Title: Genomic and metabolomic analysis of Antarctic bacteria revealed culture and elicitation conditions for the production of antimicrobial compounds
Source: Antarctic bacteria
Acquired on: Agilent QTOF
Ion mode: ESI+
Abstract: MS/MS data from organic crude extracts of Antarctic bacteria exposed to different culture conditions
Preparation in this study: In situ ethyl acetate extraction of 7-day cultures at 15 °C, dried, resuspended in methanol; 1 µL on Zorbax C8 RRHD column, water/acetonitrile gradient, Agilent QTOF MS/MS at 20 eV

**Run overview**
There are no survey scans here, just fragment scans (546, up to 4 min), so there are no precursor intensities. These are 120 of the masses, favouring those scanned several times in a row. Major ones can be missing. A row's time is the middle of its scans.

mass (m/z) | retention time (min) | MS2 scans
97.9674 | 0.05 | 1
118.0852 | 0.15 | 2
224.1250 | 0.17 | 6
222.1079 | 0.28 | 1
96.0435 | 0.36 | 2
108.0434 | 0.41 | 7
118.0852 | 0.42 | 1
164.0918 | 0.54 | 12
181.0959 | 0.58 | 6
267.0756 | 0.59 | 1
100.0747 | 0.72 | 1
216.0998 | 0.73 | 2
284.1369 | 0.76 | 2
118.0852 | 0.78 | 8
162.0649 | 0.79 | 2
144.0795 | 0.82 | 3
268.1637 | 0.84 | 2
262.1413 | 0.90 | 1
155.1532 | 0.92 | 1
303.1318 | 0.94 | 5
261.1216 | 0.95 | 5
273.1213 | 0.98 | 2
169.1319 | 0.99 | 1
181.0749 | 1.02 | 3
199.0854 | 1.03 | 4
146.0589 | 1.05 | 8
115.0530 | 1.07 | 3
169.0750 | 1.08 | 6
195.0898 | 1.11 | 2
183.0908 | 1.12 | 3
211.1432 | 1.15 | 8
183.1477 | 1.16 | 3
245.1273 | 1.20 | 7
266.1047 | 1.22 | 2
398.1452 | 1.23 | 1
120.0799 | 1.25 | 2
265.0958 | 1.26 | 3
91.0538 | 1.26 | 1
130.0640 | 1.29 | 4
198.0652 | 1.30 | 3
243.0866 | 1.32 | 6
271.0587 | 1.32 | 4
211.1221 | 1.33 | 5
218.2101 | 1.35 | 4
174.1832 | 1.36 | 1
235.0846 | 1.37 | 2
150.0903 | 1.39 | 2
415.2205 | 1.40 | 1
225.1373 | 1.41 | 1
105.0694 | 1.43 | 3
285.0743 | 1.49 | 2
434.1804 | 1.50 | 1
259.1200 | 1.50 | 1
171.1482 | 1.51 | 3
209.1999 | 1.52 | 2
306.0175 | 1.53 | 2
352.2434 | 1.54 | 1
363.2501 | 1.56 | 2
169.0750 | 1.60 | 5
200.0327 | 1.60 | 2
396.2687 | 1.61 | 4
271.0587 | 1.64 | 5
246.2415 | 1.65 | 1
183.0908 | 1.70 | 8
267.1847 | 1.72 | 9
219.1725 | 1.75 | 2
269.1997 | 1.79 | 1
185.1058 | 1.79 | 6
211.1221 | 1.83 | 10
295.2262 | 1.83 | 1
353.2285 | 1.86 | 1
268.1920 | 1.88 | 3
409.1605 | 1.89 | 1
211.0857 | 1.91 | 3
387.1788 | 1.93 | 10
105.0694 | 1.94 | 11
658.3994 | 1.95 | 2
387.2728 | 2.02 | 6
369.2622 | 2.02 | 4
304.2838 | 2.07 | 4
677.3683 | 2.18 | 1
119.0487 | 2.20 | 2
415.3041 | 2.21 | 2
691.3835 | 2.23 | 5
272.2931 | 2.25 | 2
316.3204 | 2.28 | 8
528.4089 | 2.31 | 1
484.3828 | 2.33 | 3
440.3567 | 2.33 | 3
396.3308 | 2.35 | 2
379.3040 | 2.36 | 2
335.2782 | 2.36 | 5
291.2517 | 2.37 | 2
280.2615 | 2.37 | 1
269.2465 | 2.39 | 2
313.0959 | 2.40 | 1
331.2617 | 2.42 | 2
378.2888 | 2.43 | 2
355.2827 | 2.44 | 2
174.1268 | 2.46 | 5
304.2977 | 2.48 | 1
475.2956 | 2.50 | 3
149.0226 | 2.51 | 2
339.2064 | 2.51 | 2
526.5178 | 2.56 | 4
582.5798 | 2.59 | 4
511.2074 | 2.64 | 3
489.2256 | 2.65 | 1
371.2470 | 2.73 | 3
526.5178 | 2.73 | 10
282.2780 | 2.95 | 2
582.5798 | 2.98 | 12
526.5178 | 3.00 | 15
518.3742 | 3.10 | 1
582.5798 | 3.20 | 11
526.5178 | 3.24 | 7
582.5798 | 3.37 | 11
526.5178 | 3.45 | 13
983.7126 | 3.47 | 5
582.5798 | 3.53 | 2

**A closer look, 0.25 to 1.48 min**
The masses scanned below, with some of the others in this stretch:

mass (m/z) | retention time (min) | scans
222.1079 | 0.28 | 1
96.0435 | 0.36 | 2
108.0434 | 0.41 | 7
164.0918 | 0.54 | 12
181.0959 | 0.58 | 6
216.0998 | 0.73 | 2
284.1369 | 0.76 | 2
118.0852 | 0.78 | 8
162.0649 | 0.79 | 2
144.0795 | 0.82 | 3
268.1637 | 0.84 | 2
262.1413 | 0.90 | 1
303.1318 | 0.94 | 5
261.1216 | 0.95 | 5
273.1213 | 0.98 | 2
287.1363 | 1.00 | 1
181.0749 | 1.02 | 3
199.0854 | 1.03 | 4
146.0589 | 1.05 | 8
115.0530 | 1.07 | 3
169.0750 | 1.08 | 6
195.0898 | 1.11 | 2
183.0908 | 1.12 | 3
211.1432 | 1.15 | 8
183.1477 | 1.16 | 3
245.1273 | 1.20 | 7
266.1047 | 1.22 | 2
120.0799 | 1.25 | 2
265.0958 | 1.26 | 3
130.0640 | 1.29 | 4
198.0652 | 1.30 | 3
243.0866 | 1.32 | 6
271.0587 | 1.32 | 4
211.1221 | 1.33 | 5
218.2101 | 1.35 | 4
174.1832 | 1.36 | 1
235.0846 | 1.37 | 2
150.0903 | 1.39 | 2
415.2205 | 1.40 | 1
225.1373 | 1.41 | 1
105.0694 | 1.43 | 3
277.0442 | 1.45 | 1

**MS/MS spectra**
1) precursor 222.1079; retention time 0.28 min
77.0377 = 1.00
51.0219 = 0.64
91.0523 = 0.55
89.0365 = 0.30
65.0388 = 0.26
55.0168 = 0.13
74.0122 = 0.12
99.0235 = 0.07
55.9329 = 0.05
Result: Fragments with one fitting formula: 65.0388 C5H5+, 55.0168 C3H3O+.

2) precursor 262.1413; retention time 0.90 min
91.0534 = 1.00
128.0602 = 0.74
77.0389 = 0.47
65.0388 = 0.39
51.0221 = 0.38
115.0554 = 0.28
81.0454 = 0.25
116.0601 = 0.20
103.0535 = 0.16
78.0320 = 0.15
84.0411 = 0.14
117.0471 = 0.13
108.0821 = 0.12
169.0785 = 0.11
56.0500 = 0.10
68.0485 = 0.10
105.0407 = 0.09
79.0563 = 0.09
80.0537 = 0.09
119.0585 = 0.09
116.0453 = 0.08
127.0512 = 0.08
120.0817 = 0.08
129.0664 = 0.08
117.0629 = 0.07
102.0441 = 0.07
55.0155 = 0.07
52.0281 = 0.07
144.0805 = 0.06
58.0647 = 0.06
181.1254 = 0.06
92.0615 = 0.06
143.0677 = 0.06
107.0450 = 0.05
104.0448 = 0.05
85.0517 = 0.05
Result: Tentative composition C15H20NO3+. Estimated probability 0.53.
Fragment ions: 144.0805 = C10H10N+; 120.0817 = C8H10N+; 115.0554 = C9H7+; 103.0535 = C8H7+; 91.0534 = C7H7+; 78.0320 = C5H4N+; 77.0389 = C6H5+; 68.0485 = C4H6N+; 65.0388 = C5H5+; 58.0647 = C3H8N+; 56.0500 = C3H6N+; 51.0221 = C4H3+

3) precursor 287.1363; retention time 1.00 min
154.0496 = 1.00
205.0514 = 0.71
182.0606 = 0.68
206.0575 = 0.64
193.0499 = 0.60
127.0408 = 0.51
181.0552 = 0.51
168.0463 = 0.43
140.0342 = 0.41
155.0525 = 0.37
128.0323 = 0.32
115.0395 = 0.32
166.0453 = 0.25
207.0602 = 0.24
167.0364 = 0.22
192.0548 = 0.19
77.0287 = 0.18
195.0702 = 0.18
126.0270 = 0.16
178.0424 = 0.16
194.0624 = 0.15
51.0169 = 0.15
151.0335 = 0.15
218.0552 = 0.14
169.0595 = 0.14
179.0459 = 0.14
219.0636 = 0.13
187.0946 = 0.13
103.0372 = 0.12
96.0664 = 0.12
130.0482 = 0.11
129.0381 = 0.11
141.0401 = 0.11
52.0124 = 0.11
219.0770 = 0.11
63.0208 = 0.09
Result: Fragments with one fitting formula: 103.0372 C4H7O3+. Ranked ion formulas (unconfirmed): C16H19N2O3+, score 0.21.

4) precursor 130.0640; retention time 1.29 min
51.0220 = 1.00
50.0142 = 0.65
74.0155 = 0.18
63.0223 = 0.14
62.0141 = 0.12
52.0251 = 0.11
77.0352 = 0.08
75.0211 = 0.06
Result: Quinoline, C9H7N, [M+H]+, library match (level 2). SMILES c1ccc2ncccc2c1.
Fragment ions: 63.0223 = C5H3+; 51.0220 = C4H3+

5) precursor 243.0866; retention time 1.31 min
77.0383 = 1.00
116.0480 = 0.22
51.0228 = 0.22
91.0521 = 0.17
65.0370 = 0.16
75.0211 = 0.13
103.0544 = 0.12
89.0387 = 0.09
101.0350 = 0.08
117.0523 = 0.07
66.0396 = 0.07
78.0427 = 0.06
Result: Tentative: lumichrome (C12H10N4O2, [M+H]+), Cc1cc2nc3[nH]c(=O)[nH]c(=O)c3nc2cc1C, or a close isomer.
Fragment ions: 116.0480 = C8H6N+; 103.0544 = C8H7+; 101.0350 = C3H5N2O2+; 89.0387 = C7H5+; 77.0383 = C6H5+; 65.0370 = C5H5+; 51.0228 = C4H3+

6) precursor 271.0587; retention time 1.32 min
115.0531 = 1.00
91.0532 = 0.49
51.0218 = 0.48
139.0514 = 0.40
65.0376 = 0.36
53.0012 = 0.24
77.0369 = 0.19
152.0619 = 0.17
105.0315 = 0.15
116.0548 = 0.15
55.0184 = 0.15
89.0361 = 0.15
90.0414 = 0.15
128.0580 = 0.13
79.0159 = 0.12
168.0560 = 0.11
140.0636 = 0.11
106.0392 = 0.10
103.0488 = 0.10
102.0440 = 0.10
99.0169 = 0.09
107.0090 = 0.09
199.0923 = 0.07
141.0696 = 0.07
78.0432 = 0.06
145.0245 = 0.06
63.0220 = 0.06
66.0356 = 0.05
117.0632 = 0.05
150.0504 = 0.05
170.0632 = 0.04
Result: The ion is C15H11O5+. Estimated probability 1.00.
Fragment ions: 141.0696 = C11H9+; 115.0531 = C9H7+; 91.0532 = C7H7+; 77.0369 = C6H5+; 65.0376 = C5H5+; 63.0220 = C5H3+; 55.0184 = C3H3O+; 53.0012 = C3HO+; 51.0218 = C4H3+

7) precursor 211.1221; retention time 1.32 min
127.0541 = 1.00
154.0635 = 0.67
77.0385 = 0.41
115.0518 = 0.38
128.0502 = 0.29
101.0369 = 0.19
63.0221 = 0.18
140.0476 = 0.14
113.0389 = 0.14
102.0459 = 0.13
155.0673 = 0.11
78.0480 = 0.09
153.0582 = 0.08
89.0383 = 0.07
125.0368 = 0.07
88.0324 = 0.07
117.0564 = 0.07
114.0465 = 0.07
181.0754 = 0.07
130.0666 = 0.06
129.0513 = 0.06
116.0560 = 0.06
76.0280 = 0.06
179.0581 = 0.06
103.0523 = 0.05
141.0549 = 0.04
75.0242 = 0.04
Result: C14H15N2+; most likely C14H14N2 as [M+H]+. No structure assigned. Estimated probability 0.96.
Fragment ions: 181.0754 = C12H9N2+; 154.0635 = C11H8N+; 140.0476 = C10H6N+; 128.0502 = C9H6N+; 127.0541 = C10H7+; 113.0389 = C9H5+; 103.0523 = C8H7+; 101.0369 = C8H5+; 89.0383 = C7H5+; 77.0385 = C6H5+; 63.0221 = C5H3+
Chance of each structure for C14H14N2 [M+H]+: 1-propyl-9H-pyrido[3,4-b]indole, CCCc1nccc2c1[nH]c1ccccc12 0.41; something else 0.59

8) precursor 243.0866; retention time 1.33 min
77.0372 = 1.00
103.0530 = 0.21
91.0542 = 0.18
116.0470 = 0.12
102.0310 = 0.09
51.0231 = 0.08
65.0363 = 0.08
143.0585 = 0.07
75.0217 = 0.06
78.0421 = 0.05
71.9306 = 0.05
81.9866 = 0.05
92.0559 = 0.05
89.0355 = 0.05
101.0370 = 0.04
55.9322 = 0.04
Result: Formula C12H10N4O2, ion [M+H]+. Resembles lumichrome (Cc1cc2nc3[nH]c(=O)[nH]c(=O)c3nc2cc1C) but not peak for peak; possibly an isomer. Class: Organoheterocyclic compounds > Pteridines and derivatives.
Fragment ions: 143.0585 = C9H7N2+; 103.0530 = C8H7+; 101.0370 = C8H5+; 91.0542 = C7H7+; 89.0355 = C2H5N2O2+; 77.0372 = C6H5+; 51.0231 = C4H3+

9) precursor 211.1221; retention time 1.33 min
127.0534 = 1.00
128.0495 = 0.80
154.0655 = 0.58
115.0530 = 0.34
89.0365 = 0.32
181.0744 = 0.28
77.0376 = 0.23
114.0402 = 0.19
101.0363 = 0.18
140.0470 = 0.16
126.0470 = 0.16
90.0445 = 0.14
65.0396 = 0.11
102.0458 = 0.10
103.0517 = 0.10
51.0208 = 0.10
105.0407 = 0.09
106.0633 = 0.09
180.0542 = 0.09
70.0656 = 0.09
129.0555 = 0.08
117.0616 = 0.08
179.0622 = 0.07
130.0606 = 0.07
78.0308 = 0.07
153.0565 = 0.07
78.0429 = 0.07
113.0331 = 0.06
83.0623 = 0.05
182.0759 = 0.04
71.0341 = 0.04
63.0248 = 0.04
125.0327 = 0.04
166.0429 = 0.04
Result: C14H15N2+; most likely C14H14N2 as [M+H]+. No structure assigned. Estimated probability 0.94.
Fragment ions: 181.0744 = C12H9N2+; 154.0655 = C11H8N+; 128.0495 = C9H6N+; 127.0534 = C10H7+; 115.0530 = C9H7+; 106.0633 = C7H8N+; 77.0376 = C6H5+; 70.0656 = C4H8N+; 65.0396 = C5H5+
Chance of each structure for C14H14N2 [M+H]+: 1-propyl-9H-pyrido[3,4-b]indole, CCCc1nccc2c1[nH]c1ccccc12 0.41; something else 0.59

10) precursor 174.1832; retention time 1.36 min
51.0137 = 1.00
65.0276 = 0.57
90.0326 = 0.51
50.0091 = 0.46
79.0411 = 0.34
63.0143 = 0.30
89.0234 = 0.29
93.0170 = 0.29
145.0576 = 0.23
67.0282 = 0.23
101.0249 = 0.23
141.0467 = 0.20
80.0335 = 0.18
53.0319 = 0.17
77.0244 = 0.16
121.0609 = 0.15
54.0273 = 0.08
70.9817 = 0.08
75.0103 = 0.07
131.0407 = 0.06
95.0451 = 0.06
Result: Tentative composition C10H24NO+. This scan alone may not settle the call. Much of the strong signal is not assigned to this ion.

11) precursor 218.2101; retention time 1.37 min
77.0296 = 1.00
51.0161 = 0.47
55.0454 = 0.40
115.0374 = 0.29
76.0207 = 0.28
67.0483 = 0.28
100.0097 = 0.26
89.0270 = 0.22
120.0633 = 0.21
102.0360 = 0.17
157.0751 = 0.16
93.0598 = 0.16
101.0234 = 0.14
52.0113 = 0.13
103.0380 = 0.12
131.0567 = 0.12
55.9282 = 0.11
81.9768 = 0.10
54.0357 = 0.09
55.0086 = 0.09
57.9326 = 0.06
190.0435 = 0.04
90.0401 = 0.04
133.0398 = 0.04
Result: Tentative composition C12H28NO2+. This scan alone may not settle the call. Much of the strong signal is not assigned to this ion.

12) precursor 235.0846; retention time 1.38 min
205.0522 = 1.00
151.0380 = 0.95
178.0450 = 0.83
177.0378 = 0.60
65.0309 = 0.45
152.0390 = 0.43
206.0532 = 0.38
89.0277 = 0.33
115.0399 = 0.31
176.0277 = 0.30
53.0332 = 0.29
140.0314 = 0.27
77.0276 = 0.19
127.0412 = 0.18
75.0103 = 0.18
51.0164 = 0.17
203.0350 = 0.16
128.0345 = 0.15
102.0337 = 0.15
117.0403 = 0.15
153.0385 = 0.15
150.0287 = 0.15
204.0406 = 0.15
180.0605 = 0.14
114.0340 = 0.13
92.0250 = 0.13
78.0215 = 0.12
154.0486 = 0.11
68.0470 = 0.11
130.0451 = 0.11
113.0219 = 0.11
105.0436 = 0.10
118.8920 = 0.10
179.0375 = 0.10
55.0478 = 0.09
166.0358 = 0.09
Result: The ion is C15H11N2O+. This scan alone may not settle the call. Much of the strong signal is not assigned to this ion.

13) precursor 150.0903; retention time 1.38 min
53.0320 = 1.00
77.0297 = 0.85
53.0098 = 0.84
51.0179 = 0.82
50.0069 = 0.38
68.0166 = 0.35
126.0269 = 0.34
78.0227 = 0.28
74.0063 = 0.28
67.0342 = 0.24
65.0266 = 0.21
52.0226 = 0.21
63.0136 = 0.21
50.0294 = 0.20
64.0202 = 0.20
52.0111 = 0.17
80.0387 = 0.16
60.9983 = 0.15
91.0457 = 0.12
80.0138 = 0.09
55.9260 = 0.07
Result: Tentative composition C9H12NO+. This scan alone may not settle the call. Much of the strong signal is not assigned to this ion.

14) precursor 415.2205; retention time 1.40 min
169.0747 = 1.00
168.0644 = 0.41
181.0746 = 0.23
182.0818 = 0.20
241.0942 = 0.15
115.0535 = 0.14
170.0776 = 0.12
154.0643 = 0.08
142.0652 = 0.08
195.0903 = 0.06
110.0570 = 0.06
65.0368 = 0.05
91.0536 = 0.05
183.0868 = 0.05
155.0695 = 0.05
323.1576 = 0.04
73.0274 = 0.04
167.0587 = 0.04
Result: Fragments with one fitting formula: 142.0652 C10H8N+.

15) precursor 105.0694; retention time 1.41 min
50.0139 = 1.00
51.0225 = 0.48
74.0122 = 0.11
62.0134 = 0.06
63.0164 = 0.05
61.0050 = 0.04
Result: The ion is C8H9+. Estimated probability 1.00.
Fragment ions: 51.0225 = C4H3+

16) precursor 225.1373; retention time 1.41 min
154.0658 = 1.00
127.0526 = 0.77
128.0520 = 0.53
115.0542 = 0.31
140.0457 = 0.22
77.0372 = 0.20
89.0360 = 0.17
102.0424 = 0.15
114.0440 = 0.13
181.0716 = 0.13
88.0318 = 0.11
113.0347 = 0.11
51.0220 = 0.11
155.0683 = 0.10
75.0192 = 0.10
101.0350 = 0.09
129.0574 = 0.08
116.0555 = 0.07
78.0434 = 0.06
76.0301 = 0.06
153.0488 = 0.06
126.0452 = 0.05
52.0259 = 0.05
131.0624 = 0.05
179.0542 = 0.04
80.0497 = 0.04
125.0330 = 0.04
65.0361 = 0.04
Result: C15H17N2+; most likely C15H16N2 as [M+H]+. No structure assigned. This scan alone may not settle the call. Estimated probability 0.81.
Fragment ions: 154.0658 = C11H8N+; 127.0526 = C10H7+; 115.0542 = C9H7+; 80.0497 = C5H6N+; 77.0372 = C6H5+; 51.0220 = C4H3+
Chance of each structure for C15H16N2 [M+H]+: 1-butyl-9H-pyrido[3,4-b]indole, CCCCc1nccc2c1[nH]c1ccccc12 0.16; Marinoquinoline B, CC(C)Cc1nc2ccccc2c2cc[nH]c12 0.08; 1-(2-methylpropyl)-9H-pyrido[3,4-b]indole, CC(C)Cc1nccc2c1[nH]c1ccccc12 0.04; something else 0.72

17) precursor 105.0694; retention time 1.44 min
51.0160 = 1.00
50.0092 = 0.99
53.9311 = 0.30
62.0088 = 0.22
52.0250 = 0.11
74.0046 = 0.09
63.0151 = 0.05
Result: The ion is C8H9+. Much of the strong signal is not assigned to this ion.

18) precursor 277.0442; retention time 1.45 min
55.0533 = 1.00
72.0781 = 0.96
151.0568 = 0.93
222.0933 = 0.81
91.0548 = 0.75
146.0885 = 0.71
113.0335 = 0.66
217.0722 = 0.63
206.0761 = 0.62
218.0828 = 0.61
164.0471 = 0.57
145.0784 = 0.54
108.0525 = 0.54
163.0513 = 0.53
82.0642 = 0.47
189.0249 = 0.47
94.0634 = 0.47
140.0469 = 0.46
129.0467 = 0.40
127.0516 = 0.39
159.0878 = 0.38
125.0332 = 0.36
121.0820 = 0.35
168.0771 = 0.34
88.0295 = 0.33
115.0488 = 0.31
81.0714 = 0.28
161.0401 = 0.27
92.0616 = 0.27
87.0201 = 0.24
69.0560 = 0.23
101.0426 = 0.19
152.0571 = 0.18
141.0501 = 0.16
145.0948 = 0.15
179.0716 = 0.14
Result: Tentative composition C15H10NaO4+. Another ion of the same compound would help confirm this. Much of the strong signal is not assigned to this ion.

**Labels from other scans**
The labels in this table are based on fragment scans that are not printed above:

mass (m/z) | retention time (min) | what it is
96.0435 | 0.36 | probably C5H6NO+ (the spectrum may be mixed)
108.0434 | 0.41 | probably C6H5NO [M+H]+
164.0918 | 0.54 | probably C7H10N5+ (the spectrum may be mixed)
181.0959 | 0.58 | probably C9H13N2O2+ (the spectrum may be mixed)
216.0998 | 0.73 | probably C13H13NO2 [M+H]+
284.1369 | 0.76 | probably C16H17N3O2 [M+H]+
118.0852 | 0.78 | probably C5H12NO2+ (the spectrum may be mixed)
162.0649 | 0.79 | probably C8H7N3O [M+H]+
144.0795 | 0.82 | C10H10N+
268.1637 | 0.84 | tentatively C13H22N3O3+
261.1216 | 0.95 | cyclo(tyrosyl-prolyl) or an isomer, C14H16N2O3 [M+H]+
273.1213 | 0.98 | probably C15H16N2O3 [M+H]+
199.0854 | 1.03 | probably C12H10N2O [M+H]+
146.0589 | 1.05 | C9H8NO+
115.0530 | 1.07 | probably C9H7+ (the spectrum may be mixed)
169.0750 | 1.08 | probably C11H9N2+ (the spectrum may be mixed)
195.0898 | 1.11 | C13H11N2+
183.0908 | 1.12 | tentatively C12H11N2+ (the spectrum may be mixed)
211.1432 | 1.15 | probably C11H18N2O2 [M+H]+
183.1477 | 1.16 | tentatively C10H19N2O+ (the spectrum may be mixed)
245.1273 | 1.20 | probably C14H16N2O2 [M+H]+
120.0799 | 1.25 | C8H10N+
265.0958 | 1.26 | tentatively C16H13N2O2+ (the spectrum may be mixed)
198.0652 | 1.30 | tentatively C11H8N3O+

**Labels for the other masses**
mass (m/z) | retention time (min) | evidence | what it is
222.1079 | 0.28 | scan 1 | unknown
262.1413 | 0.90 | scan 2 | tentatively C15H20NO3+
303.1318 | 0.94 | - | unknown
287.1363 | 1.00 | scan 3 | unknown
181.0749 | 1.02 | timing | probably [M+H-H2O]+ of the molecule that gives 199.0854 (C12H10N2O)
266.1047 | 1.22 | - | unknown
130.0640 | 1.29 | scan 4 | putatively Quinoline, C9H7N [M+H]+
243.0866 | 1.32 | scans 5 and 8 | tentatively lumichrome or an isomer, C12H10N4O2 [M+H]+
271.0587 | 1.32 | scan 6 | C15H11O5+
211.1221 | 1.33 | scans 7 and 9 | probably C14H14N2 [M+H]+
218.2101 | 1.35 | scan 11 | tentatively C12H28NO2+ (the spectrum may be mixed)
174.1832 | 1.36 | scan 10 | tentatively C10H24NO+ (the spectrum may be mixed)
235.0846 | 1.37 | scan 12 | probably C15H11N2O+ (the spectrum may be mixed)
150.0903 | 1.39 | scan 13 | tentatively C9H12NO+ (the spectrum may be mixed)
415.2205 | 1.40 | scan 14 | unknown
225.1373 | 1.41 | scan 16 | probably C15H16N2 [M+H]+
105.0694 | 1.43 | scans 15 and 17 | C8H9+
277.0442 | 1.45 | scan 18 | tentatively C15H10NaO4+ (the spectrum may be mixed)

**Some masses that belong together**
- At 1.03 min, 2 masses probably come from one molecule, C12H10N2O: 199.0854 [M+H]+ and 181.0749 [M+H-H2O]+.